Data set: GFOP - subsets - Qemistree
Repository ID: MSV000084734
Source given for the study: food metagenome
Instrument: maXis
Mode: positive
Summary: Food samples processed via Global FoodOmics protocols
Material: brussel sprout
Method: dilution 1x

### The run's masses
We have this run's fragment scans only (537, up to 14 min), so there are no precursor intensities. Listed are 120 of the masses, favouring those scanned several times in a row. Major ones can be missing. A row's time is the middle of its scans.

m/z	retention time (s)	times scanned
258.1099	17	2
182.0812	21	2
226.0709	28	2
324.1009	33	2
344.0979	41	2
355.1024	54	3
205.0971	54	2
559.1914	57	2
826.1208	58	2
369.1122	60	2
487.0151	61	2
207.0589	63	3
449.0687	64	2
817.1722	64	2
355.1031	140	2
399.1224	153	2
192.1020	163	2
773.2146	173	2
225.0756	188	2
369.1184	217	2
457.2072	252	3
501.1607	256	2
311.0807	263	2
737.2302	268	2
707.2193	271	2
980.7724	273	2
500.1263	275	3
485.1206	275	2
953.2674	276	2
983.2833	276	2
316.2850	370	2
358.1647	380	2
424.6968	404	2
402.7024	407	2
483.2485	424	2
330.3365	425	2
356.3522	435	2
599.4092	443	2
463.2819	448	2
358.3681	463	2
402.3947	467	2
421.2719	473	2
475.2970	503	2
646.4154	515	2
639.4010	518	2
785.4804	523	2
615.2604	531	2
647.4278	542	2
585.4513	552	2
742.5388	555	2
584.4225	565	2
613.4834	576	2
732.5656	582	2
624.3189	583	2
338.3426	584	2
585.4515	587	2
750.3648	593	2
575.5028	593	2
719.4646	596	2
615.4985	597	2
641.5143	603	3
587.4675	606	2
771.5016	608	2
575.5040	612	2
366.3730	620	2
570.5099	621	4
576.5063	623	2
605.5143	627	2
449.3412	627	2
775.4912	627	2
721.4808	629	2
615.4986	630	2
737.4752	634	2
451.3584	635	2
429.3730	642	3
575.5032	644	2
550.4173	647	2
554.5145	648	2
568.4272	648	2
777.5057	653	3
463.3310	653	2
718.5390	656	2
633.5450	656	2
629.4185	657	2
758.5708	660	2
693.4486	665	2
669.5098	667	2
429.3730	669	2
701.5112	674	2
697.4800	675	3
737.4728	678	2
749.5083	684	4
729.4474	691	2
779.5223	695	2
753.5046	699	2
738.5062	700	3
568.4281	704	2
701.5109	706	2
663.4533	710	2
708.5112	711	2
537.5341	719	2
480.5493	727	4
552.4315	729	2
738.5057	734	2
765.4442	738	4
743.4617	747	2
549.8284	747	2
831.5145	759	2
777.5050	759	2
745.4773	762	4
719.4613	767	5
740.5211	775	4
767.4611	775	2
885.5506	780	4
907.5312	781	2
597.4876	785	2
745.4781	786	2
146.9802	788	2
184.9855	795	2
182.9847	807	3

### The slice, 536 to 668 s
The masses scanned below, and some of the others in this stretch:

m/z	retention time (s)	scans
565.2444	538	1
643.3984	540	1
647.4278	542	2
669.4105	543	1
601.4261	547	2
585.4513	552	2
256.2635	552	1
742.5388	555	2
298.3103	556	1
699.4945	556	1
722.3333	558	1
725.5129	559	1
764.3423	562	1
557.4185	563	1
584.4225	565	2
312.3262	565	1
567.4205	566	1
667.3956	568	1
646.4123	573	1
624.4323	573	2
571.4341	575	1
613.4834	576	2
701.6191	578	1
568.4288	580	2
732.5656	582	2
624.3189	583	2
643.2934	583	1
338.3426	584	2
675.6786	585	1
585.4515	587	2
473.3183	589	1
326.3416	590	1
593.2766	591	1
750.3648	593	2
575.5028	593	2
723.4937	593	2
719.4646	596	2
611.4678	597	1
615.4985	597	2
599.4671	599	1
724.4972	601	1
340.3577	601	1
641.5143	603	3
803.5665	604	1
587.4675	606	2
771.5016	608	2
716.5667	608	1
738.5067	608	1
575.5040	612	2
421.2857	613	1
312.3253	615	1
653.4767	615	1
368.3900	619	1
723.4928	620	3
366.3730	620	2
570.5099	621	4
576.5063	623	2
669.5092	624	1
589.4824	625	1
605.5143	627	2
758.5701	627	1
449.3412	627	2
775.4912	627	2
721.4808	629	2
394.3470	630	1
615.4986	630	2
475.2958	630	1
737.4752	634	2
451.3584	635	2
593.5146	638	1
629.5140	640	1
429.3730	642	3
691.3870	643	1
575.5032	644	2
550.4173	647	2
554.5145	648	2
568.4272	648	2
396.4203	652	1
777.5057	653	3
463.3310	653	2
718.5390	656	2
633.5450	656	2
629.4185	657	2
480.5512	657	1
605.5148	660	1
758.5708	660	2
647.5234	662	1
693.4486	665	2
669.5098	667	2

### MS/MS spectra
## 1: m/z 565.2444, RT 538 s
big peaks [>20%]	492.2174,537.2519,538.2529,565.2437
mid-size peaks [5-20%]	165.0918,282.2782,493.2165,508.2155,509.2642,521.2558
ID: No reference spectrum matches. Formula: undetermined. Neutral losses: CO2 to 521.2558. Fragments with one fitting formula: 165.0918 C10H13O2+.

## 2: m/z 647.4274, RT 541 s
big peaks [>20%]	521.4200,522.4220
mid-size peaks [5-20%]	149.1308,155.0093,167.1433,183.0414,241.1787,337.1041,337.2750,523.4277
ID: C34H64O9P+; most likely C34H63O9P as [M+H]+. No structure assigned.
Peak formulas, by exact mass:
521.4200 = C32H57O5+
337.2750 = C21H37O3+
337.1041 = C13H22O8P+
241.1787 = C14H25O3+
183.0414 = C5H12O5P+
167.1433 = C11H19O+
Candidates for C34H63O9P [M+H]+, with the chance of each:
CCCCCC=CCC=CCCCCCCCC(=O)OC(COC(=O)CCCCCCCCCCO)COP(=O)(O)OCC (in silico): 0.11
CCCCCC=CCC=CCCCCCCCC(=O)OCC(COP(=O)(O)OCC)OC(=O)CCCCCCCCCCO (in silico): 0.05
none of these: 0.84

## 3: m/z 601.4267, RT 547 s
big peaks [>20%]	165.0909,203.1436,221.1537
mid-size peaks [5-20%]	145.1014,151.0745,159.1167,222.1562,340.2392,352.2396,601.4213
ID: Best ion formula, uncertain: C40H57O4+.
Peak formulas, by exact mass:
601.4213 = C40H57O4+ (precursor)
340.2392 = C23H32O2+•
221.1537 = C14H21O2+
203.1436 = C14H19O+
165.0909 = C10H13O2+
159.1167 = C12H15+
151.0745 = C9H11O2+
145.1014 = C11H13+

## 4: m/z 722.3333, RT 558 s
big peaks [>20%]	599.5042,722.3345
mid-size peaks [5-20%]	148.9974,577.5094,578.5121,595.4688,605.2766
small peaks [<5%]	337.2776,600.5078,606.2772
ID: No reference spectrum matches. Formula: undetermined.

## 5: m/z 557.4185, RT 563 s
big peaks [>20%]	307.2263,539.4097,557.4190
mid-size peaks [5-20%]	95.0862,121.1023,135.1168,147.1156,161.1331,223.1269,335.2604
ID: Best ion formula, uncertain: C35H57O5+.

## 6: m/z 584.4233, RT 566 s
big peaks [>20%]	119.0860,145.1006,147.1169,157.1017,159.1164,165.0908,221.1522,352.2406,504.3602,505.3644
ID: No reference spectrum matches. Formula: undetermined. Fragments with one fitting formula: 159.1164 C12H15+, 157.1017 C12H13+, 147.1169 C11H15+, 145.1006 C11H13+, 119.0860 C9H11+.

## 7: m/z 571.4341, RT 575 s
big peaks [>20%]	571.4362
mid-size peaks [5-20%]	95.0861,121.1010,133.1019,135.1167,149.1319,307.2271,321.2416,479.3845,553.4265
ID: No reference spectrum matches. Formula: undetermined. Fragments with one fitting formula: 149.1319 C11H17+, 135.1167 C10H15+, 133.1019 C10H13+, 121.1010 C9H13+, 95.0861 C7H11+.

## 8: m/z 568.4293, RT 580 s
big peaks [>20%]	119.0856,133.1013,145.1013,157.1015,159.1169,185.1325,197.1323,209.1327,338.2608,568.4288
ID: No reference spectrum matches. Formula: undetermined. Fragments with one fitting formula: 159.1169 C12H15+, 157.1015 C12H13+, 145.1013 C11H13+, 133.1013 C10H13+, 119.0856 C9H11+.

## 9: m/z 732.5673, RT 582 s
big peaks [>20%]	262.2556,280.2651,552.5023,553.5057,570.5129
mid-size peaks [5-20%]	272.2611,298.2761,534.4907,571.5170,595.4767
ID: Best ion formula, uncertain: C40H78NO10+. This scan alone may not settle the call.

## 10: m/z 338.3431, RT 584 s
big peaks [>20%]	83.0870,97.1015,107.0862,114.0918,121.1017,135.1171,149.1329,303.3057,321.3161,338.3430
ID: A weak lead: FA 22:1 amide, C22H43NO, [M+H]+.
Peak formulas, by exact mass:
338.3430 = C22H44NO+ (precursor)
321.3161 = C22H41O+ (loss of NH3)
303.3057 = C22H39+ (loss of H2O + NH3)
149.1329 = C11H17+
135.1171 = C10H15+
121.1017 = C9H13+
114.0918 = C6H12NO+
107.0862 = C8H11+
97.1015 = C7H13+

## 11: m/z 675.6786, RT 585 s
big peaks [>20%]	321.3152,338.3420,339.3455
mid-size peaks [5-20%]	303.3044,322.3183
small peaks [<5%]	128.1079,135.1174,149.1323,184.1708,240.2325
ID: Elutes with scan 10, and together they fit one molecule, C22H43NO, as [M+H]+ there and [2M+H]+ here. That would make the ion C44H87N2O2+.
Peak formulas, by exact mass:
338.3420 = C22H44NO+
321.3152 = C22H41O+
303.3044 = C22H39+
135.1174 = C10H15+
128.1079 = C7H14NO+

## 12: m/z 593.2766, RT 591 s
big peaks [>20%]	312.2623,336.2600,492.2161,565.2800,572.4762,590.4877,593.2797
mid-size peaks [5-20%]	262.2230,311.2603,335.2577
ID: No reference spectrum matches. Formula: undetermined. Neutral losses: CO to 565.2800.

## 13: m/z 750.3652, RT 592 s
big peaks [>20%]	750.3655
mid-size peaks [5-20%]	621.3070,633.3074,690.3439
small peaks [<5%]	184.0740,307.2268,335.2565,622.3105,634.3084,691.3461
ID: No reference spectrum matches. Formula: undetermined. Neutral losses: C2H4O2 to 690.3439.

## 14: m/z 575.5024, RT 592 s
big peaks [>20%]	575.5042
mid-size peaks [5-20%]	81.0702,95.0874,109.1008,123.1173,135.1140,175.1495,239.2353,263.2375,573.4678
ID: Ion formula C37H67O4+; adduct and structure open. This scan alone may not settle the call.

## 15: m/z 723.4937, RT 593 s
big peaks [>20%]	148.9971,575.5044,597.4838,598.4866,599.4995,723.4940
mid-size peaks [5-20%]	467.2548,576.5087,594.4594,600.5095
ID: Tentatively CCCCCC=CCC=CCCCCCCCC(=O)OCC(COP(=O)(O)OCC)OC(=O)CCCCCCCCCCCCCCC or a related isomer (C39H73O8P, [M+Na]+). Class: Glycerophospholipids.
Peak formulas, by exact mass:
723.4940 = C39H73NaO8P+ (precursor)
599.4995 = C37H68NaO4+
467.2548 = C23H41NaO6P+
148.9971 = C2H7NaO4P+

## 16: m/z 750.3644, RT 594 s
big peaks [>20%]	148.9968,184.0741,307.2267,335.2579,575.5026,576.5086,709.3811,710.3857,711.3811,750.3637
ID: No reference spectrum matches. Formula: undetermined.

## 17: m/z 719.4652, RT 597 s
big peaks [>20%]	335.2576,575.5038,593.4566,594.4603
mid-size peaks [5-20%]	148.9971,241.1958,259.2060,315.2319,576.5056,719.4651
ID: C41H68O8P+; most likely C41H67O8P as [M+H]+. No structure assigned.
Peak formulas, by exact mass:
719.4651 = C41H68O8P+ (precursor)
335.2576 = C21H35O3+
315.2319 = C21H31O2+
259.2060 = C18H27O+
241.1958 = C18H25+
Candidates for C41H67O8P [M+H]+, with the chance of each:
CCC=CCC=CCC=CCC=CCCCCC(=O)OC(COC(=O)CCCCCCCC=CCC=CCC=CCC)COP(=O)(O)OCC: 0.50
CCC=CCC=CCC=CCC=CCCCCCCC(=O)OC(COC(=O)CCCCCC=CCC=CCC=CCC)COP(=O)(O)OCC: 0.05
none of these: 0.45

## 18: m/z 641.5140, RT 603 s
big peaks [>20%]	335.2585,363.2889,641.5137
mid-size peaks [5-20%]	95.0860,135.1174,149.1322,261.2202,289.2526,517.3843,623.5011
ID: C41H69O5+; most likely C41H68O5 as [M+H]+. No structure assigned. Class: Glycerolipids.
Peak formulas, by exact mass:
641.5137 = C41H69O5+ (precursor)
623.5011 = C41H67O4+ (loss of H2O)
363.2889 = C23H39O3+
335.2585 = C21H35O3+
289.2526 = C20H33O+
261.2202 = C18H29O+
149.1322 = C11H17+
135.1174 = C10H15+
95.0860 = C7H11+

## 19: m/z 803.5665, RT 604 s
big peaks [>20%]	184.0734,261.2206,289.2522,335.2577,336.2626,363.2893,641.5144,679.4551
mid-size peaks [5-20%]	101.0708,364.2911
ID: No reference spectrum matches. Formula: undetermined. Neutral losses: C6H10O5 to 641.5144. Fragments with one fitting formula: 101.0708 C4H9N2O+.

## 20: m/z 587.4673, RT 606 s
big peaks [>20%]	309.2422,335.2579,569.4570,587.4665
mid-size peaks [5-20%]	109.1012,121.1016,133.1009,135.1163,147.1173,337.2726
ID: Ion formula C37H63O5+; adduct and structure open. Class: Glycerolipids.
Peak formulas, by exact mass:
587.4665 = C37H63O5+ (precursor)
569.4570 = C37H61O4+ (loss of H2O)
337.2726 = C21H37O3+
335.2579 = C21H35O3+
309.2422 = C19H33O3+
147.1173 = C11H15+
135.1163 = C10H15+
133.1009 = C10H13+
121.1016 = C9H13+
109.1012 = C8H13+

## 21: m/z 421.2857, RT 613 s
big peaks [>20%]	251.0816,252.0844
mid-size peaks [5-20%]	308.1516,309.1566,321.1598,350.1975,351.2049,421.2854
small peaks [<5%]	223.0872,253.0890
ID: C27H37N2O2+; most likely C27H36N2O2 as [M+H]+. No structure assigned. Class: Anthracenes.
Peak formulas, by exact mass:
421.2854 = C27H37N2O2+ (precursor)
351.2049 = C22H27N2O2+ (loss of C5H10)
350.1975 = C22H26N2O2+•
321.1598 = C20H21N2O2+
251.0816 = C15H11N2O2+
Candidates for C27H36N2O2 [M+H]+, with the chance of each:
1-(2-ethylhexylamino)-4-(pentylamino)anthracene-9,10-dione, CCCCCNc1ccc(NCC(CC)CCCC)c2c1C(=O)c1ccccc1C2=O: 0.10
CCCCCCCCNc1ccc(NCCCCC)c2c1C(=O)c1ccccc1C2=O (in silico): 0.09
CCCCC(CC)CNc1ccc(NCCC(C)C)c2c1C(=O)c1ccccc1C2=O: 0.09
none of these: 0.72

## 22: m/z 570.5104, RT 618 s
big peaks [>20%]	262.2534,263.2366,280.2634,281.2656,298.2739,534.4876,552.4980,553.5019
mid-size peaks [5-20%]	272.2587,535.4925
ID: C34H68NO5+; most likely C34H67NO5 as [M+H]+. No structure assigned.
Peak formulas, by exact mass:
552.4980 = C34H66NO4+ (loss of H2O)
534.4876 = C34H64NO3+ (loss of 2 H2O)
298.2739 = C18H36NO2+
280.2634 = C18H34NO+
272.2587 = C16H34NO2+
263.2366 = C18H31O+
262.2534 = C18H32N+

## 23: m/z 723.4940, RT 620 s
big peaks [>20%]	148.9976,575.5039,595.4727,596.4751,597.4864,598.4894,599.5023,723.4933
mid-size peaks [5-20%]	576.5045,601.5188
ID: Tentatively CCCCCC=CCC=CCCCCCCCC(=O)OCC(COP(=O)(O)OCC)OC(=O)CCCCCCCCCCCCCCC or a related isomer (C39H73O8P, [M+Na]+). Class: Glycerophospholipids. This scan alone may not settle the call.
Peak formulas, by exact mass:
723.4933 = C39H73NaO8P+ (precursor)
601.5188 = C37H70NaO4+
599.5023 = C37H68NaO4+
148.9976 = C2H7NaO4P+

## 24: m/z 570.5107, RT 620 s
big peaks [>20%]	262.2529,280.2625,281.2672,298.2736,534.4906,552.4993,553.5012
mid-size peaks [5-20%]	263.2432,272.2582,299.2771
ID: C34H68NO5+; most likely C34H67NO5 as [M+H]+. No structure assigned.
Peak formulas, by exact mass:
552.4993 = C34H66NO4+ (loss of H2O)
534.4906 = C34H64NO3+ (loss of 2 H2O)
298.2736 = C18H36NO2+
280.2625 = C18H34NO+
272.2582 = C16H34NO2+
262.2529 = C18H32N+

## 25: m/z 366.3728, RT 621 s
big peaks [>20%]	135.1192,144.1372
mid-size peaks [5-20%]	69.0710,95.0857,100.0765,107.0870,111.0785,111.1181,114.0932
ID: Ion formula C24H48NO+; adduct and structure open. This scan alone may not settle the call.

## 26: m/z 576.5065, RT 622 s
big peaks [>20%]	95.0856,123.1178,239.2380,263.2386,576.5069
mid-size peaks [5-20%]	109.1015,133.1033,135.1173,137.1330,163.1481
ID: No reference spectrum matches. Formula: undetermined. Fragments with one fitting formula: 163.1481 C12H19+, 137.1330 C10H17+, 135.1173 C10H15+, 123.1178 C9H15+, 109.1015 C8H13+, 95.0856 C7H11+.

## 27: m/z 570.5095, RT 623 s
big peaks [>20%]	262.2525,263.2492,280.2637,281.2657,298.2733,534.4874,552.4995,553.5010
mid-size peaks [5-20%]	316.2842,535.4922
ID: C34H68NO5+; most likely C34H67NO5 as [M+H]+. No structure assigned.
Peak formulas, by exact mass:
552.4995 = C34H66NO4+ (loss of H2O)
534.4874 = C34H64NO3+ (loss of 2 H2O)
316.2842 = C18H38NO3+
298.2733 = C18H36NO2+
280.2637 = C18H34NO+
262.2525 = C18H32N+

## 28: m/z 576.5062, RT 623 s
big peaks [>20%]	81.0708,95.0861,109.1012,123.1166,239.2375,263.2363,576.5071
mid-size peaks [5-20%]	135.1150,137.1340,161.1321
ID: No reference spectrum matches. Formula: undetermined. Fragments with one fitting formula: 161.1321 C12H17+, 123.1166 C9H15+, 109.1012 C8H13+, 95.0861 C7H11+, 81.0708 C6H9+.

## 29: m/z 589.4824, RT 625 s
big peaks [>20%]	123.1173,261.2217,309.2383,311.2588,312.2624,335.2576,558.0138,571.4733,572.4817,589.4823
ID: Ion formula C37H65O5+; adduct and structure open. Class: Glycerolipids.
Peak formulas, by exact mass:
589.4823 = C37H65O5+ (precursor)
572.4817 = C37H64O4+•
571.4733 = C37H63O4+ (loss of H2O)
335.2576 = C21H35O3+
311.2588 = C19H35O3+
261.2217 = C18H29O+
123.1173 = C9H15+

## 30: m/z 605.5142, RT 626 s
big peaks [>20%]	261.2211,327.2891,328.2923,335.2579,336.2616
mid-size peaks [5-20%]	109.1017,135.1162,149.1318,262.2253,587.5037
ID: C38H69O5+; most likely C38H68O5 as [M+H]+. No structure assigned. Class: Glycerolipids.
Peak formulas, by exact mass:
587.5037 = C38H67O4+ (loss of H2O)
335.2579 = C21H35O3+
327.2891 = C20H39O3+
261.2211 = C18H29O+
149.1318 = C11H17+
135.1162 = C10H15+
109.1017 = C8H13+

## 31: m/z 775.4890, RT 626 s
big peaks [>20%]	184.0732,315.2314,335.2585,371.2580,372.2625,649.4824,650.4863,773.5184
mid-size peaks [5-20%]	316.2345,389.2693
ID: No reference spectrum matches. Formula: undetermined.

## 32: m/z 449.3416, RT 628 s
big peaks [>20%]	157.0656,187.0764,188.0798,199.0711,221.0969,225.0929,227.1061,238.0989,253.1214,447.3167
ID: Best ion formula, uncertain: C31H45O2+. Class: Prenol lipids.
Peak formulas, by exact mass:
253.1214 = C17H17O2+
238.0989 = C16H14O2+•
227.1061 = C15H15O2+
221.0969 = C16H13O+
187.0764 = C12H11O2+
157.0656 = C11H9O+
Candidates for C31H44O2 [M+H]+, with the chance of each:
CC(C)=CCCC(C)CCCC(C)CCCC(C)=CCC1=C(C)C(=O)c2ccccc2C1=O: 0.16
CC(C=CCC(C)CCCC(C)CCCC(C)C)=CCC1=C(C)C(=O)c2ccccc2C1=O: 0.03
none of these: 0.81

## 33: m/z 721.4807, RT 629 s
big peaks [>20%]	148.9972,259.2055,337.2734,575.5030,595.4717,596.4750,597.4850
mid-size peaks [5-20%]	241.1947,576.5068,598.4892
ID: C41H70O8P+; most likely C41H69O8P as [M+H]+. No structure assigned. Class: Glycerophospholipids.
Peak formulas, by exact mass:
597.4850 = C39H65O4+
575.5030 = C37H67O4+
337.2734 = C21H37O3+
259.2055 = C18H27O+
241.1947 = C18H25+
Candidates for C41H69O8P [M+H]+, with the chance of each:
CCC=CCC=CCC=CCC=CCCCCC(=O)OC(COC(=O)CCCCCCCC=CCC=CCCCCC)COP(=O)(O)OCC: 0.52
CCC=CCC=CCC=CCCCCCCCCCC(=O)OC(COC(=O)CCCCCC=CCC=CCC=CCC)COP(=O)(O)OCC: 0.04
none of these: 0.44

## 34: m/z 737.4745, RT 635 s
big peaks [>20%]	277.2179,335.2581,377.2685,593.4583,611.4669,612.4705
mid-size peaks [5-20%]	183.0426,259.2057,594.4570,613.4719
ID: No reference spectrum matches. Formula: undetermined.

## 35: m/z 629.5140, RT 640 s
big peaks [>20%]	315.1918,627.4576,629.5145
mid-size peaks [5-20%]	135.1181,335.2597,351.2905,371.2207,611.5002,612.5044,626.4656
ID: Best ion formula, uncertain: C40H69O5+.

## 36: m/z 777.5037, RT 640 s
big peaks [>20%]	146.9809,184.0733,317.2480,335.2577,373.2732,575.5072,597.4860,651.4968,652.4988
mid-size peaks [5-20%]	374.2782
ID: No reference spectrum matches. Formula: undetermined.

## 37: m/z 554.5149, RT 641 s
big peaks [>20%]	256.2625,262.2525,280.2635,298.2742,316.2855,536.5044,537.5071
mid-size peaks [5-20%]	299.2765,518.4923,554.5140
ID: Ion formula C34H68NO4+; adduct and structure open.
Peak formulas, by exact mass:
554.5140 = C34H68NO4+ (precursor)
536.5044 = C34H66NO3+ (loss of H2O)
518.4923 = C34H64NO2+ (loss of 2 H2O)
316.2855 = C18H38NO3+
298.2742 = C18H36NO2+
280.2635 = C18H34NO+
262.2525 = C18H32N+
256.2625 = C16H34NO+

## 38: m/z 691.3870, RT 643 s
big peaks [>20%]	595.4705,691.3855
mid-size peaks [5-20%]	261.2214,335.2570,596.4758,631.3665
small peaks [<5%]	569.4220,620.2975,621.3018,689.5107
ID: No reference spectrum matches. Formula: undetermined. Neutral losses: C2H4O2 to 631.3665.

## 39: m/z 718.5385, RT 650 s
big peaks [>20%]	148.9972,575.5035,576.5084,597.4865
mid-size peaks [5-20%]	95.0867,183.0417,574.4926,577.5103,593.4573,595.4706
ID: Ion formula C39H77NO8P+; adduct and structure open. Class: Glycerophospholipids.
Peak formulas, by exact mass:
597.4865 = C32H70O7P+
595.4706 = C32H68O7P+
593.4573 = C32H66O7P+
575.5035 = C37H67O4+
574.4926 = C33H69NO4P+
183.0417 = C5H12O5P+

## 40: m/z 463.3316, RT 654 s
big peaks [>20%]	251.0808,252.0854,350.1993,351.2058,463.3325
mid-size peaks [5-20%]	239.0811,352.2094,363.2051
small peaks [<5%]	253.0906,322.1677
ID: Tentatively 1,4-bis(octylamino)anthracene-9,10-dione, CCCCCCCCNc1ccc(NCCCCCCCC)c2c1C(=O)c1ccccc1C2=O or a related isomer (C30H42N2O2, [M+H]+). Class: Anthracenes.
Peak formulas, by exact mass:
463.3325 = C30H43N2O2+ (precursor)
363.2051 = C23H27N2O2+
351.2058 = C22H27N2O2+
350.1993 = C22H26N2O2+•
251.0808 = C15H11N2O2+
239.0811 = C14H11N2O2+
Candidates for C30H42N2O2 [M+H]+, with the chance of each:
1,4-bis(octylamino)anthracene-9,10-dione, CCCCCCCCNc1ccc(NCCCCCCCC)c2c1C(=O)c1ccccc1C2=O: 0.26
1,4-bis(2-ethylhexylamino)anthracene-9,10-dione, CCCCC(CC)CNc1ccc(NCC(CC)CCCC)c2c1C(=O)c1ccccc1C2=O: 0.26
none of these: 0.48

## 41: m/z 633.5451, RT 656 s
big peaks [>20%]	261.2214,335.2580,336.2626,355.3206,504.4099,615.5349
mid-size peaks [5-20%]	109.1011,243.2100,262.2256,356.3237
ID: C40H73O5+; most likely C40H72O5 as [M+H]+. No structure assigned. Class: Glycerolipids.
Peak formulas, by exact mass:
615.5349 = C40H71O4+ (loss of H2O)
355.3206 = C22H43O3+
335.2580 = C21H35O3+
261.2214 = C18H29O+
243.2100 = C18H27+
109.1011 = C8H13+

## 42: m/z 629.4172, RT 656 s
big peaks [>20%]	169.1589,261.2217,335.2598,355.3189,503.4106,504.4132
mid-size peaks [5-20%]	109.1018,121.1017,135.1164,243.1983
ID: Tentatively CCC=CCC=CCC=CCCCCCC(=O)OC(COC(=O)CCCCCCCCCCCC)COP(=O)(O)OCC or a related isomer (C34H61O8P, [M+H]+). Class: Glycerophospholipids.
Peak formulas, by exact mass:
503.4106 = C32H55O4+
355.3189 = C22H43O3+
335.2598 = C21H35O3+
261.2217 = C18H29O+
169.1589 = C11H21O+
135.1164 = C10H15+
121.1017 = C9H13+
109.1018 = C8H13+

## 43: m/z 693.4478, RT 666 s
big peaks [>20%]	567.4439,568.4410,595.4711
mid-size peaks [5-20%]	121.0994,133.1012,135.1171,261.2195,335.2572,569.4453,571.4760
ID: C39H66O8P+; most likely C39H65O8P as [M+H]+. No structure assigned. Class: Glycerophospholipids.
Peak formulas, by exact mass:
595.4711 = C39H63O4+ (loss of H3PO4)
567.4439 = C37H59O4+
335.2572 = C21H35O3+
135.1171 = C10H15+
133.1012 = C10H13+
Candidates for C39H65O8P [M+H]+, with the chance of each:
CCC=CCC=CCC=CCCCCCCCC(=O)OC(COC(=O)CCCCCC=CCC=CCC=CCC)COP(=O)(O)OCC: 0.26
CCC=CCC=CCC=CCCCCCCCC(=O)OCC(COP(=O)(O)OCC)OC(=O)CCCCCC=CCC=CCC=CCC (in silico): 0.05
none of these: 0.69

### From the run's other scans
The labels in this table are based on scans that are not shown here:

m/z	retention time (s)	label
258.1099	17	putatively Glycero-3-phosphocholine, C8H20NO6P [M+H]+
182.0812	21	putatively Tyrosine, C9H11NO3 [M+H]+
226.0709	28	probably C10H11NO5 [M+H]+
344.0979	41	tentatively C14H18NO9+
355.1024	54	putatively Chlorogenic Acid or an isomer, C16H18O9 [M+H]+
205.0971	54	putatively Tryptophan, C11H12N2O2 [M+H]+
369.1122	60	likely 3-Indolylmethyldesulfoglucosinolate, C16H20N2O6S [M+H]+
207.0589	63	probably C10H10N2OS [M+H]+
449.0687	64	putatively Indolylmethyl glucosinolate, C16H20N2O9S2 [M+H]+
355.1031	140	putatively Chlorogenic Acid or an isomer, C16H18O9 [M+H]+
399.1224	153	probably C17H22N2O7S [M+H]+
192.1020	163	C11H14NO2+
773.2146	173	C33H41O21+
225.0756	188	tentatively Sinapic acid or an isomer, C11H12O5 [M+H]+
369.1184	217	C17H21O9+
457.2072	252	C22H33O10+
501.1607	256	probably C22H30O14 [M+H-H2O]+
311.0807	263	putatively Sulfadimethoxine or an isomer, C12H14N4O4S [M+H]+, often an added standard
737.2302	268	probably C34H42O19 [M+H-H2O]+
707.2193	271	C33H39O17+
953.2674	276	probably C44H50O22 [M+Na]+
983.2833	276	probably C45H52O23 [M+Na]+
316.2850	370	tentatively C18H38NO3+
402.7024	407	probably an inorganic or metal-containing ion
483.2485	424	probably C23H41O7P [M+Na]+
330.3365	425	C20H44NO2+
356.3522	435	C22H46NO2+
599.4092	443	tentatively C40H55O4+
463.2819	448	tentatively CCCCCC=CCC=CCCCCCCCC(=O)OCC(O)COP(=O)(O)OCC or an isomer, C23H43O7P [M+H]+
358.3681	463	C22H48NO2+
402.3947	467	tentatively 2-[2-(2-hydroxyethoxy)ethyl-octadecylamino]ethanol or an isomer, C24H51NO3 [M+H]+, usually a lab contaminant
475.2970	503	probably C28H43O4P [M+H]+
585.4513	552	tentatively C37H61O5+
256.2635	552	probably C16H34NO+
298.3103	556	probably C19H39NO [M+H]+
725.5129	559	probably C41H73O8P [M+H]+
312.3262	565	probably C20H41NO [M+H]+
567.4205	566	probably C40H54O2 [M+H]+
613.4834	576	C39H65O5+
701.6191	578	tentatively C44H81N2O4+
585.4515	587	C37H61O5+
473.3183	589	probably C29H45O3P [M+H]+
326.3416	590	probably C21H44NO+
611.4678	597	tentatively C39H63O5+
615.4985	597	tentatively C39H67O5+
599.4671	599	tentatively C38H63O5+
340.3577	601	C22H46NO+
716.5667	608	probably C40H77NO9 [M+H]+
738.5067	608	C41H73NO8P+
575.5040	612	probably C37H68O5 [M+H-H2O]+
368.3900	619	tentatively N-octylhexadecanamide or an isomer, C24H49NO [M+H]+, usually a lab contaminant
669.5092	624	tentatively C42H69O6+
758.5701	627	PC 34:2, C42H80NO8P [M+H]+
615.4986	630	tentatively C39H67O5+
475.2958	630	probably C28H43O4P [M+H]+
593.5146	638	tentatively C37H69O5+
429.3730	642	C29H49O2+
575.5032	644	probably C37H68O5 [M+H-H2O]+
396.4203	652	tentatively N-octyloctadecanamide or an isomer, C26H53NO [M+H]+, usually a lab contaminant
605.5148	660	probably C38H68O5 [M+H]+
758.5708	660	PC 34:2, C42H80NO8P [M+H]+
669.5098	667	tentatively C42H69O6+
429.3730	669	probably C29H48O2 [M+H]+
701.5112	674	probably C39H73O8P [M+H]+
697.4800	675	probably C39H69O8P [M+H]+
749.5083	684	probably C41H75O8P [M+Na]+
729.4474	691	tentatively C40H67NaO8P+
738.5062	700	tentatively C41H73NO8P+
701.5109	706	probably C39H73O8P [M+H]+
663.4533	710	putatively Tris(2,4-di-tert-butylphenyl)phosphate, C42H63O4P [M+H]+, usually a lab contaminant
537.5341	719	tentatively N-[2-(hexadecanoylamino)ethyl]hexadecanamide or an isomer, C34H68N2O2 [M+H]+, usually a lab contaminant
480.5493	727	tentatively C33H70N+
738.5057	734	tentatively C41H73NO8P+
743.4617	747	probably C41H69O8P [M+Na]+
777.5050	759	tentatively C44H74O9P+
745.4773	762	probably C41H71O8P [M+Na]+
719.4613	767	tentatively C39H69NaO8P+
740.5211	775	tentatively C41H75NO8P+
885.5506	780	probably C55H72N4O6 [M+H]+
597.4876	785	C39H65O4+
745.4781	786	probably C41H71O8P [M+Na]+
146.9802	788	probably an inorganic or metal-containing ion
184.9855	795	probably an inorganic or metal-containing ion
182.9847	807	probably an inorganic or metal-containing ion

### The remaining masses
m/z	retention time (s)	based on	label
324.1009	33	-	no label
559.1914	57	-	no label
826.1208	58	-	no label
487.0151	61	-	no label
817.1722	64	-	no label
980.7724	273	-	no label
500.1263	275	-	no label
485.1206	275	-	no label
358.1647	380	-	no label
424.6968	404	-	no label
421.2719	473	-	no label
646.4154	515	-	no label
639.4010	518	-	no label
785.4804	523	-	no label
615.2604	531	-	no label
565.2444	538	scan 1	no label
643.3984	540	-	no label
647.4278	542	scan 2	probably C34H63O9P [M+H]+
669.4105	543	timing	probably [M+Na]+ of the molecule that gives 647.4278 (C34H63O9P)
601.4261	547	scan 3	tentatively C40H57O4+
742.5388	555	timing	probably [M+NH4]+ of the molecule that gives 725.5129 (C41H73O8P)
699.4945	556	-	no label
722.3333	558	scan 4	no label
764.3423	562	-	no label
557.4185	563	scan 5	tentatively C35H57O5+
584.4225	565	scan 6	no label
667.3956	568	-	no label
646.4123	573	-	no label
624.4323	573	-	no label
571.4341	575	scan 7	no label
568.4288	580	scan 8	no label
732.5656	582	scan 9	tentatively C40H78NO10+
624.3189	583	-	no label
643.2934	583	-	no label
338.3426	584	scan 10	tentatively FA 22:1 amide, C22H43NO [M+H]+, usually a lab contaminant
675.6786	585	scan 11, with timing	probably [2M+H]+ of the molecule that gives 338.3426 (tentatively FA 22:1 amide), usually a lab contaminant
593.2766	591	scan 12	no label
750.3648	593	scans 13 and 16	no label
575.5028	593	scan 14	probably C37H67O4+
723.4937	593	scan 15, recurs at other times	tentatively CCCCCC=CCC=CCCCCCCCC(=O)OCC(COP(=O)(O)OCC)OC(=O)CCCCCCCCCCCCCCC or an isomer, C39H73O8P [M+Na]+ (perhaps background, or a peak's tail)
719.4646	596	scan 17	probably C41H67O8P [M+H]+
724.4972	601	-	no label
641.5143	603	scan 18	probably C41H68O5 [M+H]+
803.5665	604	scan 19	no label
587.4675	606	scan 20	C37H63O5+
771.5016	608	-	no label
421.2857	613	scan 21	probably C27H36N2O2 [M+H]+
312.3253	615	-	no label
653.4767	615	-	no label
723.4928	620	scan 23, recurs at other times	tentatively CCCCCC=CCC=CCCCCCCCC(=O)OCC(COP(=O)(O)OCC)OC(=O)CCCCCCCCCCCCCCC or an isomer, C39H73O8P [M+Na]+ (perhaps background, or a peak's tail)
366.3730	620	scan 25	probably C24H48NO+
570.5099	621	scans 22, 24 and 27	probably C34H67NO5 [M+H]+
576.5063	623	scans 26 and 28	no label
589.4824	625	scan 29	C37H65O5+
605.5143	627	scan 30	probably C38H68O5 [M+H]+
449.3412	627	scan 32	tentatively C31H45O2+
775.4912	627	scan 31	no label
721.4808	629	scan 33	probably C41H69O8P [M+H]+
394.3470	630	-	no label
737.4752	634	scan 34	no label
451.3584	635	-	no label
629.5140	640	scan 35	tentatively C40H69O5+
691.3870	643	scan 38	no label
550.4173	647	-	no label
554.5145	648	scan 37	C34H68NO4+
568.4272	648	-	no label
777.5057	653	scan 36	no label
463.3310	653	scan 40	tentatively 1,4-bis(octylamino)anthracene-9,10-dione or an isomer, C30H42N2O2 [M+H]+, usually a lab contaminant
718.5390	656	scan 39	C39H77NO8P+
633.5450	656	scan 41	probably C40H72O5 [M+H]+
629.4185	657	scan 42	tentatively CCC=CCC=CCC=CCCCCCC(=O)OC(COC(=O)CCCCCCCCCCCC)COP(=O)(O)OCC or an isomer, C34H61O8P [M+H]+
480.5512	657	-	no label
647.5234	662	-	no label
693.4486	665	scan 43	probably C39H65O8P [M+H]+
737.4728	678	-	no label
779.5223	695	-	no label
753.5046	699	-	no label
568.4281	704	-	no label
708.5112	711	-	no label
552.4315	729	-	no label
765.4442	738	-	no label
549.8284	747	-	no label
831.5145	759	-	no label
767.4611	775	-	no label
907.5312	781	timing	probably [M+Na]+ of the molecule that gives 885.5506 (C55H72N4O6)

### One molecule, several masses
- At 542 s, 2 masses probably come from one molecule, C34H63O9P: 647.4278 [M+H]+ and 669.4105 [M+Na]+.
- At 559 s, 2 masses probably come from one molecule, C41H73O8P: 725.5129 [M+H]+ and 742.5388 [M+NH4]+.
- At 584 s, 2 masses probably come from one molecule, tentatively FA 22:1 amide (C22H43NO), usually a lab contaminant: 338.3426 [M+H]+ and 675.6786 [2M+H]+.
- At 780 s, 2 masses probably come from one molecule, C55H72N4O6: 885.5506 [M+H]+ and 907.5312 [M+Na]+.